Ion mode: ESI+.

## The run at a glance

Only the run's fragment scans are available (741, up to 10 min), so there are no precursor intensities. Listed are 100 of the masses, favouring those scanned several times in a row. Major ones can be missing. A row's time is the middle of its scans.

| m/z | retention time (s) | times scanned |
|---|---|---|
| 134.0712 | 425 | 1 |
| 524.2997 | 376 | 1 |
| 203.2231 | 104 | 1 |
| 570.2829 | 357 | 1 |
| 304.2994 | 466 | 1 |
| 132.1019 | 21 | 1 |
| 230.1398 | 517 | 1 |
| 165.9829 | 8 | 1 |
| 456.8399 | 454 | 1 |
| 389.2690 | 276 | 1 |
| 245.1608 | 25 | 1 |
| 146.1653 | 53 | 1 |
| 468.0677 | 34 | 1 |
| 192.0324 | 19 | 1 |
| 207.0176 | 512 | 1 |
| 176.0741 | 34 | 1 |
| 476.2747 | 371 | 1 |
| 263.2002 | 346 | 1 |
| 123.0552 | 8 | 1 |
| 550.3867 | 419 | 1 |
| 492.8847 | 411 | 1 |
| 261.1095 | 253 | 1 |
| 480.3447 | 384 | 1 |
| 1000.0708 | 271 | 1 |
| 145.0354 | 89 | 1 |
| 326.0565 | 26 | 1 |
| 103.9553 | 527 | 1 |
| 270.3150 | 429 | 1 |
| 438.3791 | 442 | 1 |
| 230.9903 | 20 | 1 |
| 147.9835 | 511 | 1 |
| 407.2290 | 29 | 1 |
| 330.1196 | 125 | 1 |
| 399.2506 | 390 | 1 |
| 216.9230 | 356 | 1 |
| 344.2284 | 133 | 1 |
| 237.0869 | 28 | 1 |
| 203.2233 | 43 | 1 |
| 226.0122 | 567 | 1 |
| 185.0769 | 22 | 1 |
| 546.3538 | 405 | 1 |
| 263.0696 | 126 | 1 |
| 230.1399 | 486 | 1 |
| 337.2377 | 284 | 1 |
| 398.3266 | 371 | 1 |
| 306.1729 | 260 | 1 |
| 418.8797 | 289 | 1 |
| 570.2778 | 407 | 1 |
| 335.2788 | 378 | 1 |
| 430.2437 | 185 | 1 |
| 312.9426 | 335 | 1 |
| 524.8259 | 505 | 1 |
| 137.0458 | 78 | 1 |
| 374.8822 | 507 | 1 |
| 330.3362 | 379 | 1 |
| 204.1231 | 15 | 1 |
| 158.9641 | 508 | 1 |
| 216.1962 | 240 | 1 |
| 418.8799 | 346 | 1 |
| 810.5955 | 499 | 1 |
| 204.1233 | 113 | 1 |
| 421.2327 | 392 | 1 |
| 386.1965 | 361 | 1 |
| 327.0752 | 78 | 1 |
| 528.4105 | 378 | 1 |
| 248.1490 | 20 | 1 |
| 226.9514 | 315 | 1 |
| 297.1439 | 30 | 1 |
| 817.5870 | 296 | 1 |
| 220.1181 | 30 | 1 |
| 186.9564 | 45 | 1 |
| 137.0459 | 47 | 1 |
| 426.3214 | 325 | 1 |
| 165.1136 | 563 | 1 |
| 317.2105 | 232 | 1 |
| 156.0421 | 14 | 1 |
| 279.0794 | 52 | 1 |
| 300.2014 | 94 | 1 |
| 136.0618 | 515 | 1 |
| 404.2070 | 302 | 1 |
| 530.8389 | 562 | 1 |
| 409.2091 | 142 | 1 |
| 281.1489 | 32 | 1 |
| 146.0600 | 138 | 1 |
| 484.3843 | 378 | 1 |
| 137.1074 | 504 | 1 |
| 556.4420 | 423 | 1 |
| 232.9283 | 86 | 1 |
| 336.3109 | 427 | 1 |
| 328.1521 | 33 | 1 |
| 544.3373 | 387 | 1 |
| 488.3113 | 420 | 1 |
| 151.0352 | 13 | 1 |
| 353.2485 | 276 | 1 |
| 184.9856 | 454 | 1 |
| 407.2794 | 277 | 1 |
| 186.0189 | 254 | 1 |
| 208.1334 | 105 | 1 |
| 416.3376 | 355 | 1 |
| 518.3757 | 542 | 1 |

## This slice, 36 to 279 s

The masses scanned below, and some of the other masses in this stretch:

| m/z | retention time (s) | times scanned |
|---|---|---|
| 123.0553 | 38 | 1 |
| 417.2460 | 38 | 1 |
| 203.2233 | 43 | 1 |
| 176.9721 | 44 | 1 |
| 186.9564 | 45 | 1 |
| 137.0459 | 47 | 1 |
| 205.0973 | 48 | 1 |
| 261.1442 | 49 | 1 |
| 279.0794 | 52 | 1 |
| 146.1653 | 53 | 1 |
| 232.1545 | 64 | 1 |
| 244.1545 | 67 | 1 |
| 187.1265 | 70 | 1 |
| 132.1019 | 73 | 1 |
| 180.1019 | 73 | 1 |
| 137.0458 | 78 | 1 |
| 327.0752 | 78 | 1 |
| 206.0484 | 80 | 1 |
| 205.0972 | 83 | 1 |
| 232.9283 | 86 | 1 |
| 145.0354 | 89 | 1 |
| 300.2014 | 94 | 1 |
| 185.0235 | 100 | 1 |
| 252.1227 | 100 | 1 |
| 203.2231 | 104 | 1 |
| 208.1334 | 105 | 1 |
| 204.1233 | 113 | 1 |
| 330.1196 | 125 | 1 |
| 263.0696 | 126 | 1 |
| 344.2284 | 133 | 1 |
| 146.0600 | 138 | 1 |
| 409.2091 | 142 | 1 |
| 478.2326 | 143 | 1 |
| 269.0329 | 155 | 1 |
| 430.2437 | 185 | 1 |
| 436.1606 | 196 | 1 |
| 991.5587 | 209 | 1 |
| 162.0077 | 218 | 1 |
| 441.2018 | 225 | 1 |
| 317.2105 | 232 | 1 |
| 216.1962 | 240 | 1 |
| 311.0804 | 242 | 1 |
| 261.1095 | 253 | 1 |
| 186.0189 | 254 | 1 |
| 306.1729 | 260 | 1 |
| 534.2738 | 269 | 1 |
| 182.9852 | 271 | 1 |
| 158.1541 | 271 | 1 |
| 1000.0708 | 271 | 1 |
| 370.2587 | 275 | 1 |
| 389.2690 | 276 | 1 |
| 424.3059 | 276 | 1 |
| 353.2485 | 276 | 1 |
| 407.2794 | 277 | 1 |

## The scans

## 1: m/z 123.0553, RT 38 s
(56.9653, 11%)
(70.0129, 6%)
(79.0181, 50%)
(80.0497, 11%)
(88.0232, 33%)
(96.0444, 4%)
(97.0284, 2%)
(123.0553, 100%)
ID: C6H7N2O+; most likely C6H6N2O as [M+H]+. No structure assigned.
Chance of each structure for C6H6N2O [M+H]+: Nicotinamide, NC(=O)c1cccnc1 (42%); not listed (58%)
Peaks: 123.0553: precursor; 96.0444: C5H6NO+ loss of HCN; 80.0497: C5H6N+ loss of HNCO; 79.0181: C5H3O+ loss of CH4N2

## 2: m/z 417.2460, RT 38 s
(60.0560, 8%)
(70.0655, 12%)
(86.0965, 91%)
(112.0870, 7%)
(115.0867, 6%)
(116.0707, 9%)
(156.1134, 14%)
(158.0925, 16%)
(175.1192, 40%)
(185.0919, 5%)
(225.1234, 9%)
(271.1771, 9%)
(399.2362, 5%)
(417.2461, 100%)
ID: C17H33N6O6+; most likely C17H32N6O6 as [M+H]+. No structure assigned.
Peaks: 417.2461: precursor; 399.2362: C17H31N6O5+ loss of H2O; 271.1771: C12H23N4O3+; 225.1234: C11H17N2O3+; 185.0919: C8H13N2O3+; 175.1192: C6H15N4O2+; 158.0925: C6H12N3O2+; 156.1134: C7H14N3O+; 116.0707: C5H10NO2+; 115.0867: C5H11N2O+; 112.0870: C5H10N3+; 86.0965: C5H12N+; 70.0655: C4H8N+

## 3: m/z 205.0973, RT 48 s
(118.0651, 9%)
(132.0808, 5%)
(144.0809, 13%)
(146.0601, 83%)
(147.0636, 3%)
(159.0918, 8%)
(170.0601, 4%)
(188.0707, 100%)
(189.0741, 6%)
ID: Tryptophan, C11H12N2O2, [M+H]+, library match (level 2). SMILES NC(Cc1c[nH]c2ccccc12)C(=O)O Alternative with the same formula: O=C(O)CNCc1c[nH]c2ccccc12.
Peaks: 188.0707: C11H10NO2+ loss of NH3; 170.0601: C11H8NO+ loss of H2O + NH3; 159.0918: C10H11N2+ loss of CH2O2; 146.0601: C9H8NO+ loss of C2H5NO; 144.0809: C10H10N+ loss of CH3NO2; 132.0808: C9H10N+ loss of C2H3NO2; 118.0651: C8H8N+ loss of C3H5NO2

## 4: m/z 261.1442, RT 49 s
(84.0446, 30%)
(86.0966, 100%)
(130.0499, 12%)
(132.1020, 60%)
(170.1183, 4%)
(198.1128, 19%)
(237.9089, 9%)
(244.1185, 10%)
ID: [M+H]+ of gamma-Glutamylleucine (C11H20N2O5); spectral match. CC(C)CC(N=C(O)CCC(N)C(=O)O)C(=O)O Isomers are not excluded.
Peaks: 244.1185: C11H18NO5+ loss of NH3; 198.1128: C10H16NO3+ loss of CH5NO2; 170.1183: C9H16NO2+ loss of C2H5NO3; 132.1020: C6H14NO2+; 130.0499: C5H8NO3+; 86.0966: C5H12N+; 84.0446: C4H6NO+

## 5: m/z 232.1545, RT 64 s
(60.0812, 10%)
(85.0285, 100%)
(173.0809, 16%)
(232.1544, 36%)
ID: [M]+ of CAR 4:0, C11H22NO4; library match, given at the level the spectrum supports.
Peaks: 232.1544: precursor; 173.0809: C8H13O4+ loss of C3H9N; 85.0285: C4H5O2+; 60.0812: C3H10N+

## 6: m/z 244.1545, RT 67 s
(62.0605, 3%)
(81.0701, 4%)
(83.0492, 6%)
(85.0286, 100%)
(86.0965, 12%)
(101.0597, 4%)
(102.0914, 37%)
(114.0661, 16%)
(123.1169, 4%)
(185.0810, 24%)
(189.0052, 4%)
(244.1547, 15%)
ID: [M+H]+ of CAR 5:1, C12H21NO4 (rule-based lipid annotation).
Peaks: 244.1547: precursor; 185.0810: C9H13O4+ loss of C3H9N; 123.1169: C9H15+; 102.0914: C5H12NO+; 86.0965: C5H12N+; 85.0286: C4H5O2+; 83.0492: C5H7O+; 81.0701: C6H9+

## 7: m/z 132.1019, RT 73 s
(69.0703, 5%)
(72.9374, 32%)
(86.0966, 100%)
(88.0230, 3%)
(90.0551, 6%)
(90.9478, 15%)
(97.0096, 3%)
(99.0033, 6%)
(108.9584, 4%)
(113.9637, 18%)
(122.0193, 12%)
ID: C6H14NO2+; most likely C6H13NO2 as [M+H]+. No structure assigned.
Chance of each structure for C6H13NO2 [M+H]+: Leucine, CC(C)CC(N)C(=O)O (29%); Isoleucine, CCC(C)C(N)C(=O)O (12%); Norleucine, CCCCC(N)C(=O)O (5%); not listed (54%)
Peaks: 90.0551: C3H8NO2+ loss of C3H6; 86.0966: C5H12N+ loss of CH2O2; 69.0703: C5H9+ loss of CH5NO2

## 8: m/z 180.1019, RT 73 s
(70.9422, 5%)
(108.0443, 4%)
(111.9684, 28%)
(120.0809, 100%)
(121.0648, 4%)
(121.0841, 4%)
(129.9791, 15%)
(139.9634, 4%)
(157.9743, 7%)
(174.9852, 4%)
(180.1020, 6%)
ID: [M+H]+ of C10H13NO2: Methyl l-phenylalaninate, COC(=O)C(N)Cc1ccccc1. Likely class: Carboxylic acids and derivatives.
Chance of each structure for C10H13NO2 [M+H]+: Methyl l-phenylalaninate, COC(=O)C(N)Cc1ccccc1 (99%); not listed (1%)
Peaks: 180.1020: precursor; 121.0648: C8H9O+ loss of C2H5NO; 120.0809: C8H10N+ phenylalanine immonium

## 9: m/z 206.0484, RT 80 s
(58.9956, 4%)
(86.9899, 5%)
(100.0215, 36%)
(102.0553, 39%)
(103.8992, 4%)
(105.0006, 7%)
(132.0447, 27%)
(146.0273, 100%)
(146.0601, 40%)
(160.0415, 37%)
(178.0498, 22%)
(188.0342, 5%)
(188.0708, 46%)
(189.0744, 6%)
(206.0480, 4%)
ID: C7H12NO4S+; most likely C7H11NO4S as [M+H]+. No structure assigned. Likely class: Carboxylic acids and derivatives.
Chance of each structure for C7H11NO4S [M+H]+: CC1(CC(=O)O)NC(C(=O)O)CS1 (in silico) (8%); COC(=O)C1(C)NC(C(=O)O)CS1 (in silico) (4%); not listed (88%)
Peaks: 206.0480: precursor; 146.0273: C5H8NO2S+ loss of C2H4O2; 105.0006: C3H5O2S+; 102.0553: C4H8NO2+; 100.0215: C4H6NS+; 86.9899: C3H3OS+; 58.9956: C2H3S+

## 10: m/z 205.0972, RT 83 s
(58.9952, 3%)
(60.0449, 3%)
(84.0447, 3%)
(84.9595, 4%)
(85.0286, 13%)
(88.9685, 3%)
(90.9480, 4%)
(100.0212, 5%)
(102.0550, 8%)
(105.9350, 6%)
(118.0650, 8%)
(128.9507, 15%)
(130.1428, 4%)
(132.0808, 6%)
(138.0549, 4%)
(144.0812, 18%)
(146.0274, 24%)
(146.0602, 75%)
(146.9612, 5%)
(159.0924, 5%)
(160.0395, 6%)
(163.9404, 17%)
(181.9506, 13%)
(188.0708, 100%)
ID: Tentative: Tryptophan (C11H12N2O2, [M+H]+), NC(Cc1c[nH]c2ccccc12)C(=O)O, or a close isomer. Could also be O=C(O)CNCc1c[nH]c2ccccc12.
Peaks: 188.0708: C11H10NO2+ loss of NH3; 159.0924: C10H11N2+ loss of CH2O2; 146.0602: C9H8NO+ loss of C2H5NO; 144.0812: C10H10N+ loss of CH3NO2; 132.0808: C9H10N+ loss of C2H3NO2; 118.0650: C8H8N+ loss of C3H5NO2

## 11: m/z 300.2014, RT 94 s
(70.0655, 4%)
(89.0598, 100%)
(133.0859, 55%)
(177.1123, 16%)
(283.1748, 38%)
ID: [M+NH4]+ of C12H26O7: Hexaethylene glycol, OCCOCCOCCOCCOCCOCCO. Likely class: Organooxygen compounds.
Chance of each structure for C12H26O7 [M+NH4]+: Hexaethylene glycol, OCCOCCOCCOCCOCCOCCO (93%); not listed (7%)
Peaks: 283.1748: C12H27O7+ loss of NH3; 133.0859: C6H13O3+; 89.0598: C4H9O2+

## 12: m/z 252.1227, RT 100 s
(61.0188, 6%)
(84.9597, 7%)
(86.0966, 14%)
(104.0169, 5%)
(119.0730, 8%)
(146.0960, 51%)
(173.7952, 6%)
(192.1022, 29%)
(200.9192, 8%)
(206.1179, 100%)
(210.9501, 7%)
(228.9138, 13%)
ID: C13H18NO4+; most likely C13H17NO4 as [M+H]+. No structure assigned.
Chance of each structure for C13H17NO4 [M+H]+: COC(=O)C(C)NC(Cc1ccccc1)C(=O)O (in silico) (10%); 1-methyl hydrogen 3-phenyl-2(s),2'(s)-iminodipropionate, COC(=O)C(Cc1ccccc1)NC(C)C(=O)O (8%); CC(CC(=O)O)NC(Cc1ccccc1)C(=O)O (in silico) (4%); not listed (78%)
Peaks: 206.1179: C12H16NO2+ loss of CH2O2; 192.1022: C11H14NO2+ loss of C2H4O2; 146.0960: C10H12N+; 86.0966: C5H12N+

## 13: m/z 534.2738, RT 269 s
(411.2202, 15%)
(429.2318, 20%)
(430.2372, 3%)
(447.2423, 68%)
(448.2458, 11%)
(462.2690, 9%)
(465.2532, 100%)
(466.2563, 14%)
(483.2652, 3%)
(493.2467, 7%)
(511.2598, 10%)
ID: Ranked ion formulas (unconfirmed): C25H44NO9S+ 0.10. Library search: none.

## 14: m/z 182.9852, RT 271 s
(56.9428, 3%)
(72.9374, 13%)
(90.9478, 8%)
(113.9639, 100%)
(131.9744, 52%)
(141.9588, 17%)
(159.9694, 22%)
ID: Likely inorganic or metal-containing ion.

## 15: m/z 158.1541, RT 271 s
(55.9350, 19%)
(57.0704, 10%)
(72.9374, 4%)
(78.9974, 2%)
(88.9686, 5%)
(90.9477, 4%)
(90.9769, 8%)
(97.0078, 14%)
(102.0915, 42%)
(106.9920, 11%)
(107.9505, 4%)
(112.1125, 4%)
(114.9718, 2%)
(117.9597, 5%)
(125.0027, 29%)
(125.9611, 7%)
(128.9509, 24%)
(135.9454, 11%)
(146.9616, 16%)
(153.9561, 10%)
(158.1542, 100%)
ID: C9H20NO+; most likely C9H19NO as [M+H]+. No structure assigned.

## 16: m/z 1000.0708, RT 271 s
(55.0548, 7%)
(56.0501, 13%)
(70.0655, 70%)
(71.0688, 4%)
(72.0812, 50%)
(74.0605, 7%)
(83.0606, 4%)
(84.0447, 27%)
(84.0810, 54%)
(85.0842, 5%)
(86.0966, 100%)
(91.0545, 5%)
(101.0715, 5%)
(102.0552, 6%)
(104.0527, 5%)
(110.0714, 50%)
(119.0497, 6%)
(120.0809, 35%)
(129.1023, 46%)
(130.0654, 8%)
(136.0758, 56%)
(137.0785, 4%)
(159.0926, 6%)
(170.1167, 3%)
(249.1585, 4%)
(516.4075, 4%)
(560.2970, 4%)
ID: Fragments with one fitting formula: 136.0758 C8H10NO+, 130.0654 C9H8N+, 129.1023 C6H13N2O+, 120.0809 C8H10N+, 110.0714 C5H8N3+, 102.0552 C4H8NO2+, 91.0545 C7H7+, 86.0966 C5H12N+, 84.0810 C5H10N+, 84.0447 C4H6NO+, 74.0605 C3H8NO+, 72.0812 C4H10N+, 70.0655 C4H8N+. Formula: undetermined. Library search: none.

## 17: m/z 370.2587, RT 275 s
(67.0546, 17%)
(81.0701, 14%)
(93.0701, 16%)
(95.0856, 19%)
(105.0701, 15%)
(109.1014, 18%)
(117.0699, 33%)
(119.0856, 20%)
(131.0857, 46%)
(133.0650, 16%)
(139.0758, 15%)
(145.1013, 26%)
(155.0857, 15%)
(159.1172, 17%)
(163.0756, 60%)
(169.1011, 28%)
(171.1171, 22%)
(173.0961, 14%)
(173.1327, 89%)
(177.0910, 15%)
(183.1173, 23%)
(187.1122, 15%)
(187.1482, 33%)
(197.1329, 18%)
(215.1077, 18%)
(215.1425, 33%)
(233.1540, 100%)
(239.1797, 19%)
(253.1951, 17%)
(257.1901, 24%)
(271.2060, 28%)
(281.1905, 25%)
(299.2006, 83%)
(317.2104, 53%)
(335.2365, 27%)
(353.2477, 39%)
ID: Ion formula C20H36NO5+; adduct and structure open.
Peaks: 317.2104: C20H29O3+ loss of 2 H2O + NH3; 299.2006: C20H27O2+; 281.1905: C20H25O+; 271.2060: C19H27O+; 257.1901: C18H25O+; 253.1951: C19H25+; 239.1797: C18H23+; 197.1329: C15H17+; 187.1482: C14H19+; 187.1122: C13H15O+; 183.1173: C14H15+; 177.0910: C11H13O2+; 173.1327: C13H17+; 173.0961: C12H13O+; 171.1171: C13H15+; 169.1011: C13H13+; 163.0756: C10H11O2+; 159.1172: C12H15+; 155.0857: C12H11+; 145.1013: C11H13+; 139.0758: C8H11O2+; 133.0650: C9H9O+; 131.0857: C10H11+; 119.0856: C9H11+; 117.0699: C9H9+; 109.1014: C8H13+; 105.0701: C8H9+; 95.0856: C7H11+; 93.0701: C7H9+; 81.0701: C6H9+; 67.0546: C5H7+

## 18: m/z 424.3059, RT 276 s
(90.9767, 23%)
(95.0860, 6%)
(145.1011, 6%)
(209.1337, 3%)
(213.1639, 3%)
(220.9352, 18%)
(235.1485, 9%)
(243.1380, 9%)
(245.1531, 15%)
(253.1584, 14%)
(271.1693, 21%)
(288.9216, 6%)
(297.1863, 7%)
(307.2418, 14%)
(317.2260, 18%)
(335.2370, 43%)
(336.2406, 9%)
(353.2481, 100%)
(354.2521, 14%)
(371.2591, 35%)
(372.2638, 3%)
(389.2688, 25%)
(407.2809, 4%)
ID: [M+NH4]+ of C24H38O5; best candidate, uncertain: 7-Ketodeoxycholic acid, CC(CCC(=O)O)C1CCC2C3C(=O)CC4CC(O)CCC4(C)C3CC(O)C12C.
Chance of each structure for C24H38O5 [M+NH4]+: 7-Ketodeoxycholic acid, CC(CCC(=O)O)C1CCC2C3C(=O)CC4CC(O)CCC4(C)C3CC(O)C12C (65%); not listed (35%)
Peaks: 389.2688: C24H37O4+ loss of H2O + NH3; 371.2591: C24H35O3+ loss of 2 H2O + NH3; 353.2481: C24H33O2+; 335.2370: C24H31O+; 307.2418: C23H31+; 145.1011: C11H13+; 95.0860: C7H11+

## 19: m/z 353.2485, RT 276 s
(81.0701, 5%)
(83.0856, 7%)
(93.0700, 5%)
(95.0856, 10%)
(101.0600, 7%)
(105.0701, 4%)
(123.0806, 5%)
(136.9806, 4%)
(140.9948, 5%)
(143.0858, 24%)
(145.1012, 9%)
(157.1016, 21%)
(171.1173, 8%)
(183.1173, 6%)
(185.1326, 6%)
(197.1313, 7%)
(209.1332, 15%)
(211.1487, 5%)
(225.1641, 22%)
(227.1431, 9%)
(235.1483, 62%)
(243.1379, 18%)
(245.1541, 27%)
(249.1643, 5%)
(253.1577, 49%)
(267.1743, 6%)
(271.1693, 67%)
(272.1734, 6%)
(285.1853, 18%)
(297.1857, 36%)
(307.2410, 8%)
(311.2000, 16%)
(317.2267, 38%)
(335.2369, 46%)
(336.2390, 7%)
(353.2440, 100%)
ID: Mass differences fit 2 H2O to 317.2267, C4H8 to 297.1857, C5H8 to 285.1853. Fragments with one fitting formula: 171.1173 C13H15+, 157.1016 C12H13+, 145.1012 C11H13+, 143.0858 C11H11+, 123.0806 C8H11O+, 105.0701 C8H9+, 101.0600 C5H9O2+, 95.0856 C7H11+, 93.0700 C7H9+, 83.0856 C6H11+, 81.0701 C6H9+. Formula: undetermined. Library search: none.

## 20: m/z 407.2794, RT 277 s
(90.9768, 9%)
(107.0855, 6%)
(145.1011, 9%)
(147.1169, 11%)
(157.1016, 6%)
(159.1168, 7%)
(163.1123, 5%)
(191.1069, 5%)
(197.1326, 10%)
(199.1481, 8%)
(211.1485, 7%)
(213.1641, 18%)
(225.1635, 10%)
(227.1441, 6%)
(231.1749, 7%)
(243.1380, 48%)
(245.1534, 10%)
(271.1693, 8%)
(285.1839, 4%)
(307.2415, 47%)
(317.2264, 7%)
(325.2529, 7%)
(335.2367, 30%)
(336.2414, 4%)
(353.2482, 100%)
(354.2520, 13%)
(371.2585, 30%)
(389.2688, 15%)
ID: Appears at about the same time as scan 18, and together they fit one molecule, C24H38O5, as [M+NH4]+ there and [M+H]+ here. Without that clue: C24H38O5, seen as [M+H]+. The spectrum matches 3-alpha-7-beta-12-keto, CC(CCC(=O)O)C1CCC2C3C(O)CC4CC(O)CCC4(C)C3CC(=O)C12C (MSI level 2).
Peaks: 389.2688: C24H37O4+ loss of H2O; 371.2585: C24H35O3+ loss of 2 H2O; 353.2482: C24H33O2+ loss of 3 H2O; 335.2367: C24H31O+; 325.2529: C23H33O+; 317.2264: C24H29+; 307.2415: C23H31+; 245.1534: C16H21O2+; 231.1749: C16H23O+; 213.1641: C16H21+; 211.1485: C16H19+; 199.1481: C15H19+; 197.1326: C15H17+; 191.1069: C12H15O2+; 163.1123: C11H15O+; 159.1168: C12H15+; 157.1016: C12H13+; 147.1169: C11H15+; 145.1011: C11H13+; 107.0855: C8H11+

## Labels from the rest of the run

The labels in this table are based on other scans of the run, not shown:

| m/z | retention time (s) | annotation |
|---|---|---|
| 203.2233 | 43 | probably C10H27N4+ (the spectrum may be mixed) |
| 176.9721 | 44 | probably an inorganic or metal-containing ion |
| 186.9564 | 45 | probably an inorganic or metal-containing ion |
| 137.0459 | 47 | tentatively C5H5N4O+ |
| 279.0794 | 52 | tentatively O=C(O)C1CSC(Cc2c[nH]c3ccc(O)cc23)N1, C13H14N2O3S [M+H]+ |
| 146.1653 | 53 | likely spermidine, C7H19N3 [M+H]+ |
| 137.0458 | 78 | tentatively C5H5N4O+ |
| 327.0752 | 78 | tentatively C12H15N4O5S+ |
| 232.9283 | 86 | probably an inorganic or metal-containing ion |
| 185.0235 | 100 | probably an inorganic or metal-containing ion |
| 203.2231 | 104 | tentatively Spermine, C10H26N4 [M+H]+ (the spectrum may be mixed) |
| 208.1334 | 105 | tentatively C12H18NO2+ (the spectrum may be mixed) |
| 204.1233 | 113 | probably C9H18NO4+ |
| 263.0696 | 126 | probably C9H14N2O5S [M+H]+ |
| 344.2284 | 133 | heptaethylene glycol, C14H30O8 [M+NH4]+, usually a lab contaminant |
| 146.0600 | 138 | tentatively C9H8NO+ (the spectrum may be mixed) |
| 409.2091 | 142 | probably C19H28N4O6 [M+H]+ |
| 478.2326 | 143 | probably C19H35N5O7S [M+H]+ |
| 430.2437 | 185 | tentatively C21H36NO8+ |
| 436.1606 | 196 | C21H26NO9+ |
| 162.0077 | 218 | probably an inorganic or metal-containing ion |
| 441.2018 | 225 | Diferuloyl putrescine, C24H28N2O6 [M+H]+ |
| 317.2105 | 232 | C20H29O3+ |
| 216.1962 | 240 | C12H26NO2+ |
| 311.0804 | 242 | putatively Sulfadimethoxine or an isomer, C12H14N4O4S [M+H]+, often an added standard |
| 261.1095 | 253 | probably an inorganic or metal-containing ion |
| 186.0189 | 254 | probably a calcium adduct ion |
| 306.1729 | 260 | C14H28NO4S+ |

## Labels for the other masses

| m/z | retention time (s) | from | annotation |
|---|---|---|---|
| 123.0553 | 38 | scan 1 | probably C6H6N2O [M+H]+ |
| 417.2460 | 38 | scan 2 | probably C17H32N6O6 [M+H]+ |
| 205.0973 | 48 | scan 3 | putatively Tryptophan or an isomer, C11H12N2O2 [M+H]+ |
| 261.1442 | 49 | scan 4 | putatively gamma-Glutamylleucine or an isomer, C11H20N2O5 [M+H]+ |
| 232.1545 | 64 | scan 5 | putatively CAR 4:0, C11H22NO4 [M]+ |
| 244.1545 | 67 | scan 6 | CAR 5:1, C12H21NO4 [M+H]+ |
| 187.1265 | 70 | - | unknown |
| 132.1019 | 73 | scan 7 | probably C6H13NO2 [M+H]+ |
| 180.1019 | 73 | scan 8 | Methyl l-phenylalaninate, C10H13NO2 [M+H]+ |
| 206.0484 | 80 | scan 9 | probably C7H11NO4S [M+H]+ |
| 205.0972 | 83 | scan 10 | tentatively Tryptophan or an isomer, C11H12N2O2 [M+H]+ |
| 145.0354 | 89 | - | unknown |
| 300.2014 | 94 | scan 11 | Hexaethylene glycol, C12H26O7 [M+NH4]+, usually a lab contaminant |
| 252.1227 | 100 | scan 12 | probably C13H17NO4 [M+H]+ |
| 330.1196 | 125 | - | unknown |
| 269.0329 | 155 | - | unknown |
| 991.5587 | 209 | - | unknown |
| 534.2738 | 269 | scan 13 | unknown |
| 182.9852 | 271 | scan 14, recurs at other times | probably an inorganic or metal-containing ion (perhaps background, or a peak's tail) |
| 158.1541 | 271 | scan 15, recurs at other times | probably C9H19NO [M+H]+ (perhaps background, or a peak's tail) |
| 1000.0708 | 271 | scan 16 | unknown |
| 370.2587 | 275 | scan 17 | C20H36NO5+ |
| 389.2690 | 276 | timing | probably [M+H-H2O]+ of the molecule that gives 407.2794 (putatively 3-alpha-7-beta-12-keto) |
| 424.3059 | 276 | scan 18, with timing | tentatively 7-Ketodeoxycholic acid, C24H38O5 [M+NH4]+, though it may just be [M+NH4]+ of the molecule that gives 407.2794 (putatively 3-alpha-7-beta-12-keto) |
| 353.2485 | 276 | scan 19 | unknown |
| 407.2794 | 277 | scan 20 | putatively 3-alpha-7-beta-12-keto, C24H38O5 [M+H]+ |

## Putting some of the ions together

- At 277 s, 2 masses probably come from one molecule, putatively 3-alpha-7-beta-12-keto (C24H38O5): 407.2794 [M+H]+ and 389.2690 [M+H-H2O]+.